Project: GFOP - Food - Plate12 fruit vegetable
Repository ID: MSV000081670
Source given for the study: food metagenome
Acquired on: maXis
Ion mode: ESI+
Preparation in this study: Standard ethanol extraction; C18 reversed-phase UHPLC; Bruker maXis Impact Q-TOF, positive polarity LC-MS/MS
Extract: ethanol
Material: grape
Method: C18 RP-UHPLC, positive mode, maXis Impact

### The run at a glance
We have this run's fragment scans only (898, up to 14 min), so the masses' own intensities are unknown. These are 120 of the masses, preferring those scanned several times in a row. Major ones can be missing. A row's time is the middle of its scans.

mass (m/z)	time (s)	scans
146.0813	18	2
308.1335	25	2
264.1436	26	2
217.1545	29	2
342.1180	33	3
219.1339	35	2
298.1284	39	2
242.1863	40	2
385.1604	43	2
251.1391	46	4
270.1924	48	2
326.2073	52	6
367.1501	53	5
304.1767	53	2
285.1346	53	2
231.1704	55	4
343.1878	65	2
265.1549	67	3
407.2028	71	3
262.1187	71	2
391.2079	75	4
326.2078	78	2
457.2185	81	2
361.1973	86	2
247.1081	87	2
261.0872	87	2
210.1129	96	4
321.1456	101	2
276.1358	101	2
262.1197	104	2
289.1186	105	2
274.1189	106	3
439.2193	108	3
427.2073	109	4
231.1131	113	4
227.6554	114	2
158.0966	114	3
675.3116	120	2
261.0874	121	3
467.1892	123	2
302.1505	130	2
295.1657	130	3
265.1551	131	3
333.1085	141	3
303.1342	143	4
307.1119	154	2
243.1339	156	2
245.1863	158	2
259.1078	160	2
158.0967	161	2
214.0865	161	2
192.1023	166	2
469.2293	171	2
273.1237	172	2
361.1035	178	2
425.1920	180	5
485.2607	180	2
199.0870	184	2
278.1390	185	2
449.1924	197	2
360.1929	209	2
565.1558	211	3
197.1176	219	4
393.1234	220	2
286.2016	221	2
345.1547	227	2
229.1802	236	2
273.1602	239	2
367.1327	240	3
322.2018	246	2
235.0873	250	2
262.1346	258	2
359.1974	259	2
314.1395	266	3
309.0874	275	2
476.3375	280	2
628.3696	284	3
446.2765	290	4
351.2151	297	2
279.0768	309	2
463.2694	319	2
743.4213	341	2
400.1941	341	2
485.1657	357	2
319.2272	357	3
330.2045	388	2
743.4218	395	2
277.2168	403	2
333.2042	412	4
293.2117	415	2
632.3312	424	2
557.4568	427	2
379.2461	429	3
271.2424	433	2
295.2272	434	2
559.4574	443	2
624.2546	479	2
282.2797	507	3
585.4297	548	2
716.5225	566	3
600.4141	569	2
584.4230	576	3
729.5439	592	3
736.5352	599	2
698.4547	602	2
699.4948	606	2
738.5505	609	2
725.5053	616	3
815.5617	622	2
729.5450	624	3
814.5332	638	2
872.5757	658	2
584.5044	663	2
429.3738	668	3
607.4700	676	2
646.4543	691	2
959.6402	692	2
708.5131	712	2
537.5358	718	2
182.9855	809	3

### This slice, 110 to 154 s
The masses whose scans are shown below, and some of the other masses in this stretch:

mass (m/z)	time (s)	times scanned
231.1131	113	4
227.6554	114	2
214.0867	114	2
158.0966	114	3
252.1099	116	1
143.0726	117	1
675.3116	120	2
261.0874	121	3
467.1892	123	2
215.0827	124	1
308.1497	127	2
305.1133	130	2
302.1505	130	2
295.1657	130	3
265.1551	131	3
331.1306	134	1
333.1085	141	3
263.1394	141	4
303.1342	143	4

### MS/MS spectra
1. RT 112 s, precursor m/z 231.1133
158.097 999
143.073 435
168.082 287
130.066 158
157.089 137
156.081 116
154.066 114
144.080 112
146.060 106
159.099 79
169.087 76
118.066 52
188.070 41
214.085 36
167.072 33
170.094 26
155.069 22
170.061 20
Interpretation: Tetrahydroharman-3-carboxylic acid, C13H14N2O2, [M+H]+, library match (level 2). SMILES CC1NC(C(=O)O)Cc2c1[nH]c1ccccc21 A positional isomer or stereoisomer could give the same spectrum. Class: Alkaloids and derivatives / Harmala alkaloids.
Assigned peaks: 188.070 C11H10NO2+ loss of C2H5N; 168.082 C12H10N+ loss of CH5NO2; 158.097 C11H12N+ loss of C2H3NO2; 157.089 C11H11N+•; 156.081 C11H10N+ loss of C2H5NO2; 146.060 C9H8NO+ loss of C4H7NO; 143.073 C10H9N+•; 130.066 C9H8N+ indolylmethyl (quinolinium); 118.066 C8H8N+

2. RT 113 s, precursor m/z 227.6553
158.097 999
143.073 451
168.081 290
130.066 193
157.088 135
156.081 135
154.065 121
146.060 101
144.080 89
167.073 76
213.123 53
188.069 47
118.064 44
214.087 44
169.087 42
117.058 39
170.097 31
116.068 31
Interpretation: Formula: undetermined. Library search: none.

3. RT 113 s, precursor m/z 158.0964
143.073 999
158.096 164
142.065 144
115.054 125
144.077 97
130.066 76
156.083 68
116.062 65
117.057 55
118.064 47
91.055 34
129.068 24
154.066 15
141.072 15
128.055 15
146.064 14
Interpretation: Ion formula C11H12N+; adduct and structure open. May be an in-source fragment.
Assigned peaks: 158.096 C11H12N+ precursor; 143.073 C10H9N+•; 142.065 C10H8N+ loss of CH4; 130.066 C9H8N+ loss of C2H4; 115.054 C9H7+ loss of C2H5N

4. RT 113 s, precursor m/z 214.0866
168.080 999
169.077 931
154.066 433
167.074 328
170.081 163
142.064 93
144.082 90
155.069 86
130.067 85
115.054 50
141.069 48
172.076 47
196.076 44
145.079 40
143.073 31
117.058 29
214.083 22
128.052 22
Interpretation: Elutes with scan 1, and together they fit one molecule, C13H14N2O2, as [M+H]+ there and [M+H-NH3]+ here. So this ion is probably C13H12NO2+.
Assigned peaks: 196.076 C13H10NO+ loss of H2O; 172.076 C11H10NO+ loss of C2H2O; 168.080 C12H10N+ loss of CH2O2; 167.074 C12H9N+•; 154.066 C11H8N+ loss of C2H4O2; 144.082 C10H10N+ loss of C3H2O2; 115.054 C9H7+ loss of C4H5NO2

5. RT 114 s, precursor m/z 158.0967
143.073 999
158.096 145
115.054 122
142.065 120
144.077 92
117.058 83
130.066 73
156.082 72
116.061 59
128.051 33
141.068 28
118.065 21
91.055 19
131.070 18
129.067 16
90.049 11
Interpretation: Ion formula C11H12N+; adduct and structure open. May be an in-source fragment.
Assigned peaks: 158.096 C11H12N+ precursor; 143.073 C10H9N+•; 142.065 C10H8N+ loss of CH4; 130.066 C9H8N+ loss of C2H4; 115.054 C9H7+ loss of C2H5N

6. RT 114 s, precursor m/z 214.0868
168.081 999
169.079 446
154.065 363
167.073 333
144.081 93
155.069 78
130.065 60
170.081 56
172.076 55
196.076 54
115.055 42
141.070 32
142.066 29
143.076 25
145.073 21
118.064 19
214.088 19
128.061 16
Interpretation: Elutes with scan 1, and the two masses fit one molecule, C13H14N2O2, as [M+H]+ there and [M+H-NH3]+ here. That would make the ion C13H12NO2+.
Assigned peaks: 214.088 C13H12NO2+ precursor; 196.076 C13H10NO+ loss of H2O; 172.076 C11H10NO+ loss of C2H2O; 168.081 C12H10N+ loss of CH2O2; 167.073 C12H9N+•; 154.065 C11H8N+ loss of C2H4O2; 144.081 C10H10N+ loss of C3H2O2; 130.065 C9H8N+ loss of C4H4O2; 115.055 C9H7+ loss of C4H5NO2

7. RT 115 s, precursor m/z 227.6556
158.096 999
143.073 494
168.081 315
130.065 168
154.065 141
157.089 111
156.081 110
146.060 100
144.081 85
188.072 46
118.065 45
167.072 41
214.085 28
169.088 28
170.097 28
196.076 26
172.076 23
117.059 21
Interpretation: Formula: undetermined. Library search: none.

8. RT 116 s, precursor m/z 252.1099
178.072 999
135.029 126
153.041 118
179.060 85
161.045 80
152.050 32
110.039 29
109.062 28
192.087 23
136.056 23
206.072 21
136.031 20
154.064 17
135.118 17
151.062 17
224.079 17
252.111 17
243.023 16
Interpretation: Fragments with one fitting formula: 161.045 C6H9O5+. Formula: undetermined. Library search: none.

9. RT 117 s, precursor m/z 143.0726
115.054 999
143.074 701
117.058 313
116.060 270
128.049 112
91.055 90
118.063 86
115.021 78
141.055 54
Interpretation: Fragments with one fitting formula: 128.049 C9H6N+, 115.054 C9H7+, 91.055 C7H7+. Formula: undetermined. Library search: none.

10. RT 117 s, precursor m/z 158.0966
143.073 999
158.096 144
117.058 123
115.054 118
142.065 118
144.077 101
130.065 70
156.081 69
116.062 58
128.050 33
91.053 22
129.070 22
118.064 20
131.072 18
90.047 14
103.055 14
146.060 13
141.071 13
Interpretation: Ion formula C11H12N+; adduct and structure open. May be an in-source fragment.
Assigned peaks: 158.096 C11H12N+ precursor; 143.073 C10H9N+•; 142.065 C10H8N+ loss of CH4; 130.065 C9H8N+ loss of C2H4; 117.058 C8H7N+•; 115.054 C9H7+ loss of C2H5N

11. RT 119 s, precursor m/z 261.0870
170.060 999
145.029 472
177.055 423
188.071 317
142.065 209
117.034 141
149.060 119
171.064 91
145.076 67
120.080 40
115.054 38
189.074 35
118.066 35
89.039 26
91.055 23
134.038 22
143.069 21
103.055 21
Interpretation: Likely formula C13H12N2O4 ([M+H]+, ion C13H13N2O4+). Class: Cinnamic acids and derivatives.
Ranked candidates for C13H12N2O4 [M+H]+: COc1cc(C=CC(=O)Nc2cnoc2)ccc1O (in silico) (9%); COc1cc(C=CC(=O)Nc2ccon2)ccc1O (in silico) (8%); not listed (83%)
Assigned peaks: 188.071 C11H10NO2+ loss of C2H3NO2; 177.055 C10H9O3+ loss of C3H4N2O; 170.060 C11H8NO+ loss of C2H5NO3; 149.060 C9H9O2+; 145.076 C9H9N2+; 145.029 C9H5O2+; 142.065 C10H8N+; 117.034 C8H5O+

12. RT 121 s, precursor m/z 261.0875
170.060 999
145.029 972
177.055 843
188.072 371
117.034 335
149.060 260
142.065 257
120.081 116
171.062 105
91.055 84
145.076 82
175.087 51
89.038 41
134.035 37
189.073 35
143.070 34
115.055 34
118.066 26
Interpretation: Likely formula C13H12N2O4 ([M+H]+, ion C13H13N2O4+). Class: Cinnamic acids and derivatives.
Ranked candidates for C13H12N2O4 [M+H]+: COc1cc(C=CC(=O)Nc2cnoc2)ccc1O (in silico) (9%); COc1cc(C=CC(=O)Nc2ccon2)ccc1O (in silico) (8%); not listed (83%)
Assigned peaks: 188.072 C11H10NO2+ loss of C2H3NO2; 177.055 C10H9O3+ loss of C3H4N2O; 175.087 C10H11N2O+ loss of C3H2O3; 170.060 C11H8NO+ loss of C2H5NO3; 149.060 C9H9O2+; 145.076 C9H9N2+; 145.029 C9H5O2+; 142.065 C10H8N+; 120.081 C8H10N+; 117.034 C8H5O+; 91.055 C7H7+; 89.038 C7H5+

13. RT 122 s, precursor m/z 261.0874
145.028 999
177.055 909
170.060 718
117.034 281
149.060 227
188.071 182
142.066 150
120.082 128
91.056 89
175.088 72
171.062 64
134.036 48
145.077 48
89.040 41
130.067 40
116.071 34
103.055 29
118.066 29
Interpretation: Likely formula C13H12N2O4 ([M+H]+, ion C13H13N2O4+).
Ranked candidates for C13H12N2O4 [M+H]+: COc1cc(C=CC(=O)Nc2cnoc2)ccc1O (in silico) (9%); COc1cc(C=CC(=O)Nc2ccon2)ccc1O (in silico) (8%); not listed (83%)
Assigned peaks: 188.071 C11H10NO2+ loss of C2H3NO2; 177.055 C10H9O3+ loss of C3H4N2O; 175.088 C10H11N2O+ loss of C3H2O3; 170.060 C11H8NO+ loss of C2H5NO3; 149.060 C9H9O2+; 145.077 C9H9N2+; 145.028 C9H5O2+; 142.066 C10H8N+; 120.082 C8H10N+; 117.034 C8H5O+

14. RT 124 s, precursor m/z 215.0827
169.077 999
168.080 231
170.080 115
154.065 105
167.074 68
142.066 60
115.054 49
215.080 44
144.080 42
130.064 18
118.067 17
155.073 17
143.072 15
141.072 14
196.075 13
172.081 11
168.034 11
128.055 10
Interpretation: Likely formula C12H10N2O2 ([M+H]+, ion C12H11N2O2+).
Ranked candidates for C12H10N2O2 [M+H]+: 4,9-dihydro-3H-pyrido[3,4-b]indole-3-carboxylic acid, O=C(O)C1Cc2c([nH]c3ccccc23)C=N1 (49%); not listed (51%)
Assigned peaks: 215.080 C12H11N2O2+ precursor; 169.077 C11H9N2+ loss of CH2O2; 154.065 C11H8N+ loss of CH3NO2; 144.080 C10H10N+ loss of C2HNO2; 142.066 C10H8N+ loss of C2H3NO2; 115.054 C9H7+

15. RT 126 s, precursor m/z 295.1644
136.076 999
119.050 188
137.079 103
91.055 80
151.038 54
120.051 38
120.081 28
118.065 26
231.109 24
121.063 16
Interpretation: Putatively H-Tyr-Leu-OH (C15H22N2O4, [M+H]+): CC(C)CC(NC(=O)C(N)Cc1ccc(O)cc1)C(=O)O The spectrum does not separate it from H-Tyr-Ile-OH (CCC(C)C(NC(=O)C(N)Cc1ccc(O)cc1)C(=O)O).
Assigned peaks: 136.076 C8H10NO+; 119.050 C8H7O+; 91.055 C7H7+

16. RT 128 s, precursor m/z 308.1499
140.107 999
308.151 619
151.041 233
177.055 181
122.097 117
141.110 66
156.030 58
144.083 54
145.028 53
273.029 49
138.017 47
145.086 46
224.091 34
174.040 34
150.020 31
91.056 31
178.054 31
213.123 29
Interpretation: Likely formula C16H21NO5 ([M+H]+, ion C16H22NO5+). Class: Benzene and substituted derivatives.
Assigned peaks: 308.151 C16H22NO5+ precursor; 177.055 C10H9O3+; 156.030 C6H6NO4+; 145.086 C7H13O3+; 145.028 C9H5O2+; 140.107 C8H14NO+; 122.097 C8H12N+

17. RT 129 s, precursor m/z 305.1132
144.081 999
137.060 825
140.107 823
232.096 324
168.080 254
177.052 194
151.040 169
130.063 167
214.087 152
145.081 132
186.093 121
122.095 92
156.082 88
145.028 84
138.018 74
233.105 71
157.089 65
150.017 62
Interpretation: Fragments with one fitting formula: 156.082 C11H10N+, 144.081 C10H10N+, 140.107 C8H14NO+. Tentative formulas, best first: C15H17N2O5+ 0.49. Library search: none.

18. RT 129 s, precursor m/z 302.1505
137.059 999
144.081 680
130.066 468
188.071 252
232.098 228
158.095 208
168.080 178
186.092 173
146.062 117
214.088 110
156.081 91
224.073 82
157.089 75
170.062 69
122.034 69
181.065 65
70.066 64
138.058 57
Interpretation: Tentative formulas, best first: C16H20N3O3+ 0.63. If right, neutral C16H19N3O3, [M+H]+. Under C16H20N3O3+: fragment formulas: 188.071 C11H10NO2+, 186.092 C12H12NO+, 181.065 C13H9O+, 168.080 C12H10N+, 156.081 C11H10N+, 144.081 C10H10N+, 130.066 C9H8N+, 122.034 C5H4N3O+. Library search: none.

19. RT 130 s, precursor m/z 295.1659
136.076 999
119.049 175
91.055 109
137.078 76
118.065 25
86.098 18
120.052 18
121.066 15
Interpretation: [M+H]+ of C15H22N2O4: H-Tyr-Leu-OH, CC(C)CC(NC(=O)C(N)Cc1ccc(O)cc1)C(=O)O, or an isomer much like it. Class: Carboxylic acids and derivatives.
Ranked candidates for C15H22N2O4 [M+H]+: H-Tyr-Leu-OH, CC(C)CC(NC(=O)C(N)Cc1ccc(O)cc1)C(=O)O (30%); H-Tyr-Ile-OH, CCC(C)C(NC(=O)C(N)Cc1ccc(O)cc1)C(=O)O (9%); not listed (61%)
Assigned peaks: 136.076 C8H10NO+; 119.049 C8H7O+; 91.055 C7H7+

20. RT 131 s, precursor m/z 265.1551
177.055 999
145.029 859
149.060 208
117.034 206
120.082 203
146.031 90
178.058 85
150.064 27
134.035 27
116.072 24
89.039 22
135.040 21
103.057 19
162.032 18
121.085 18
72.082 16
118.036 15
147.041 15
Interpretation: Feruloylputrescine, C14H20N2O3, [M+H]+, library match (level 2). SMILES COc1cc(C=CC(=O)NCCCCN)ccc1O A positional isomer or stereoisomer could give the same spectrum. Class: Phenylpropanoids and polyketides > Cinnamic acids and derivatives.
Assigned peaks: 177.055 C10H9O3+ feruloyl acylium; 149.060 C9H9O2+; 145.029 C9H5O2+; 117.034 C8H5O+; 89.039 C7H5+; 72.082 C4H10N+

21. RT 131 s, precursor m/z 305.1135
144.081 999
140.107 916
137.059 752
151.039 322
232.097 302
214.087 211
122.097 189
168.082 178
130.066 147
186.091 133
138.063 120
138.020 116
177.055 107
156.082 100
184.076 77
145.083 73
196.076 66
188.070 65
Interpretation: Tentative formulas, best first: C15H17N2O5+ 0.74. If right, neutral C15H16N2O5, [M+H]+. Under C15H17N2O5+: peaks explained: 232.097 C13H14NO3+, 214.087 C13H12NO2+, 196.076 C13H10NO+, 186.091 C12H12NO+, 184.076 C12H10NO+, 177.055 C10H9O3+, 156.082 C11H10N+, 151.039 C8H7O3+, 144.081 C10H10N+, 137.059 C8H9O2+, 130.066 C9H8N+, 122.097 C8H12N+. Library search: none.

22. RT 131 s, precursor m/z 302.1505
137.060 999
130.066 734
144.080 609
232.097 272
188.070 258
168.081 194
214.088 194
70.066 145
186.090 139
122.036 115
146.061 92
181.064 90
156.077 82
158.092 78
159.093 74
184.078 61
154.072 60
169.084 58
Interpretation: Fragments with one fitting formula: 158.092 C6H12N3O2+, 156.077 C6H10N3O2+. Formula: undetermined. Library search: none.

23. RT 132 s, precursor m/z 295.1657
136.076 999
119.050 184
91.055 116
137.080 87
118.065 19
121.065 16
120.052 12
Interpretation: [M+H]+, C15H22N2O4, CC(C)CC(NC(=O)C(N)Cc1ccc(O)cc1)C(=O)O, H-Tyr-Leu-OH [level 2] Could also be H-Tyr-Ile-OH (CCC(C)C(NC(=O)C(N)Cc1ccc(O)cc1)C(=O)O).
Assigned peaks: 136.076 C8H10NO+; 121.065 C8H9O+; 119.050 C8H7O+; 91.055 C7H7+

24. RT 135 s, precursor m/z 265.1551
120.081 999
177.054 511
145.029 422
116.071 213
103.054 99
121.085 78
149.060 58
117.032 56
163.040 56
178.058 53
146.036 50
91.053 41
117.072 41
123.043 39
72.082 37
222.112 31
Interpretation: [M+H]+ of C14H20N2O3; probably Phenylalanylvaline, CC(C)C(NC(=O)C(N)Cc1ccccc1)C(=O)O or a near isomer. Class: Carboxylic acids and derivatives.
Ranked candidates for C14H20N2O3 [M+H]+: Phenylalanylvaline, CC(C)C(NC(=O)C(N)Cc1ccccc1)C(=O)O (49%); not listed (51%)
Assigned peaks: 177.054 C10H9O3+ loss of C4H12N2; 163.040 C9H7O3+; 149.060 C9H9O2+; 145.029 C9H5O2+; 120.081 C8H10N+; 116.071 C5H10NO2+; 103.054 C8H7+; 91.053 C7H7+

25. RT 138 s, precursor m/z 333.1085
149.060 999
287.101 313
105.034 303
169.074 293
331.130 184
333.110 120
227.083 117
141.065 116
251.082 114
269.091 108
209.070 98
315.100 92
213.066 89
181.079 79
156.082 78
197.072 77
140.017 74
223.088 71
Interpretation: Ion formula probably C16H17N2O6+.
Assigned peaks: 333.110 C16H17N2O6+ precursor; 251.082 C15H11N2O2+; 227.083 C13H11N2O2+; 213.066 C12H9N2O2+; 197.072 C12H9N2O+; 169.074 C8H11NO3+•; 156.082 C11H10N+; 149.060 C9H9O2+; 105.034 C7H5O+

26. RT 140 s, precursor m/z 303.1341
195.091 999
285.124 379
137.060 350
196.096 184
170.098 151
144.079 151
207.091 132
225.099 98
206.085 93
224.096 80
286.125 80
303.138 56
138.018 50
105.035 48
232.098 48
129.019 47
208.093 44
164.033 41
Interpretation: Ion formula probably C16H19N2O4+.
Assigned peaks: 303.138 C16H19N2O4+ precursor; 285.124 C16H17N2O3+ loss of H2O; 232.098 C13H14NO3+ loss of C3H5NO; 195.091 C13H11N2+; 138.018 C6H4NO3+; 137.060 C8H9O2+; 129.019 C5H5O4+

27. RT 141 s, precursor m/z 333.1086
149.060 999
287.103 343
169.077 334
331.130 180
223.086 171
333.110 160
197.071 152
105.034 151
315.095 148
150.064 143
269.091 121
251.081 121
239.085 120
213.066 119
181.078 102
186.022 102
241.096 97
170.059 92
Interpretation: Ion formula probably C16H17N2O6+.
Assigned peaks: 333.110 C16H17N2O6+ precursor; 287.103 C15H15N2O4+ loss of CH2O2; 269.091 C12H15NO6+•; 251.081 C15H11N2O2+; 213.066 C12H9N2O2+; 197.071 C12H9N2O+; 169.077 C11H9N2+; 149.060 C9H9O2+; 105.034 C7H5O+

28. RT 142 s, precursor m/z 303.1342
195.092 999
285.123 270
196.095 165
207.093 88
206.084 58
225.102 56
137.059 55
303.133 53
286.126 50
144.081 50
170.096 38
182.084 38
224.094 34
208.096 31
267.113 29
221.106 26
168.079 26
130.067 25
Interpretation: Tentatively Aspergillspin B, OCC(O)C(O)CC(O)c1nccc2c1[nH]c1ccccc12 (C16H18N2O4, [M+H]+). Class: Harmala alkaloids.
Ranked candidates for C16H18N2O4 [M+H]+: Aspergillspin B, OCC(O)C(O)CC(O)c1nccc2c1[nH]c1ccccc12 (62%); not listed (38%)
Assigned peaks: 303.133 C16H19N2O4+ precursor; 225.102 C14H13N2O+ loss of C2H6O3; 207.093 C14H11N2+; 195.092 C13H11N2+; 144.081 C10H10N+; 137.059 C8H9O2+

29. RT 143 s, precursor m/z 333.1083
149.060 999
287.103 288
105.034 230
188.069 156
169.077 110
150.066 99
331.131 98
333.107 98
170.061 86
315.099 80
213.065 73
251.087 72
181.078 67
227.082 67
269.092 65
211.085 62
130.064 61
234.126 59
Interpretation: Ion formula probably C16H17N2O6+.
Assigned peaks: 333.107 C16H17N2O6+ precursor; 315.099 C16H15N2O5+ loss of H2O; 287.103 C15H15N2O4+ loss of CH2O2; 269.092 C15H13N2O3+ loss of CH2O2 + H2O; 227.082 C13H11N2O2+; 170.061 C11H8NO+; 169.077 C11H9N2+; 149.060 C9H9O2+; 105.034 C7H5O+

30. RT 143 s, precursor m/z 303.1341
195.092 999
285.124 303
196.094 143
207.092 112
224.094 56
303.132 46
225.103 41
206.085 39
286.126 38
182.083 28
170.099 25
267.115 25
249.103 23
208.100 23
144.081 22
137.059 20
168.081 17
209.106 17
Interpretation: Tentatively Aspergillspin B, OCC(O)C(O)CC(O)c1nccc2c1[nH]c1ccccc12 (C16H18N2O4, [M+H]+). Class: Harmala alkaloids.
Ranked candidates for C16H18N2O4 [M+H]+: Aspergillspin B, OCC(O)C(O)CC(O)c1nccc2c1[nH]c1ccccc12 (63%); not listed (37%)
Assigned peaks: 303.132 C16H19N2O4+ precursor; 285.124 C16H17N2O3+ loss of H2O; 225.103 C14H13N2O+ loss of C2H6O3; 207.092 C14H11N2+; 195.092 C13H11N2+

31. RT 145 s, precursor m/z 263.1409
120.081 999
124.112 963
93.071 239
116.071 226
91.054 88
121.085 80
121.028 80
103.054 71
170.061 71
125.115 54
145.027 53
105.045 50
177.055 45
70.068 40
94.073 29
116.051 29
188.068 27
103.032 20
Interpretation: Fragments with one fitting formula: 124.112 C8H14N+, 120.081 C8H10N+, 116.071 C5H10NO2+, 105.045 C6H5N2+, 103.054 C8H7+, 93.071 C7H9+, 91.054 C7H7+. Formula: undetermined. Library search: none.

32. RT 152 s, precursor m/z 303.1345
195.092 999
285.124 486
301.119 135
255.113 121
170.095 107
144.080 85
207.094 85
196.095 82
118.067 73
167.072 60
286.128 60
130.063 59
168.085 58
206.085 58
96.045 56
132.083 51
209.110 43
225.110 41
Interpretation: Mass differences fit H2O to 285.124. Tentative formulas, best first: C16H19N2O4+ 0.92. If right, neutral C16H18N2O4, [M+H]+. Under C16H19N2O4+: peaks explained: 285.124 C16H17N2O3+, 255.113 C15H15N2O2+, 195.092 C13H11N2+, 144.080 C10H10N+, 96.045 C5H6NO+. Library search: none.

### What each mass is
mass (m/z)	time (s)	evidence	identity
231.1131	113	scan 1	putatively Tetrahydroharman-3-carboxylic acid, C13H14N2O2 [M+H]+
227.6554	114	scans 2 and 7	unlabelled
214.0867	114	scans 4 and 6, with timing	probably [M+H-NH3]+ of the molecule that gives 231.1131 (putatively Tetrahydroharman-3-carboxylic acid)
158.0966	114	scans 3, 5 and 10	C11H12N+
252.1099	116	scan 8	unlabelled
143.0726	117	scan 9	unlabelled
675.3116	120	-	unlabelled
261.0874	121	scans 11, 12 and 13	probably C13H12N2O4 [M+H]+
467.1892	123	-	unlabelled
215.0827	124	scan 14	probably C12H10N2O2 [M+H]+
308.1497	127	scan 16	probably C16H21NO5 [M+H]+
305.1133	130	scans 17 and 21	unlabelled
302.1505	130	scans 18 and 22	unlabelled
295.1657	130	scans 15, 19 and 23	putatively H-Tyr-Leu-OH or an isomer, C15H22N2O4 [M+H]+
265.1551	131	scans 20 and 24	putatively Feruloylputrescine, C14H20N2O3 [M+H]+
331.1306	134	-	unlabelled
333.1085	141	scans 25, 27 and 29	tentatively C16H17N2O6+
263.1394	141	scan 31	unlabelled
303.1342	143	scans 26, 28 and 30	tentatively Aspergillspin B, C16H18N2O4 [M+H]+

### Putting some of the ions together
- At 113 s, 2 masses probably come from one molecule, putatively Tetrahydroharman-3-carboxylic acid (C13H14N2O2): 231.1131 [M+H]+ and 214.0867 [M+H-NH3]+.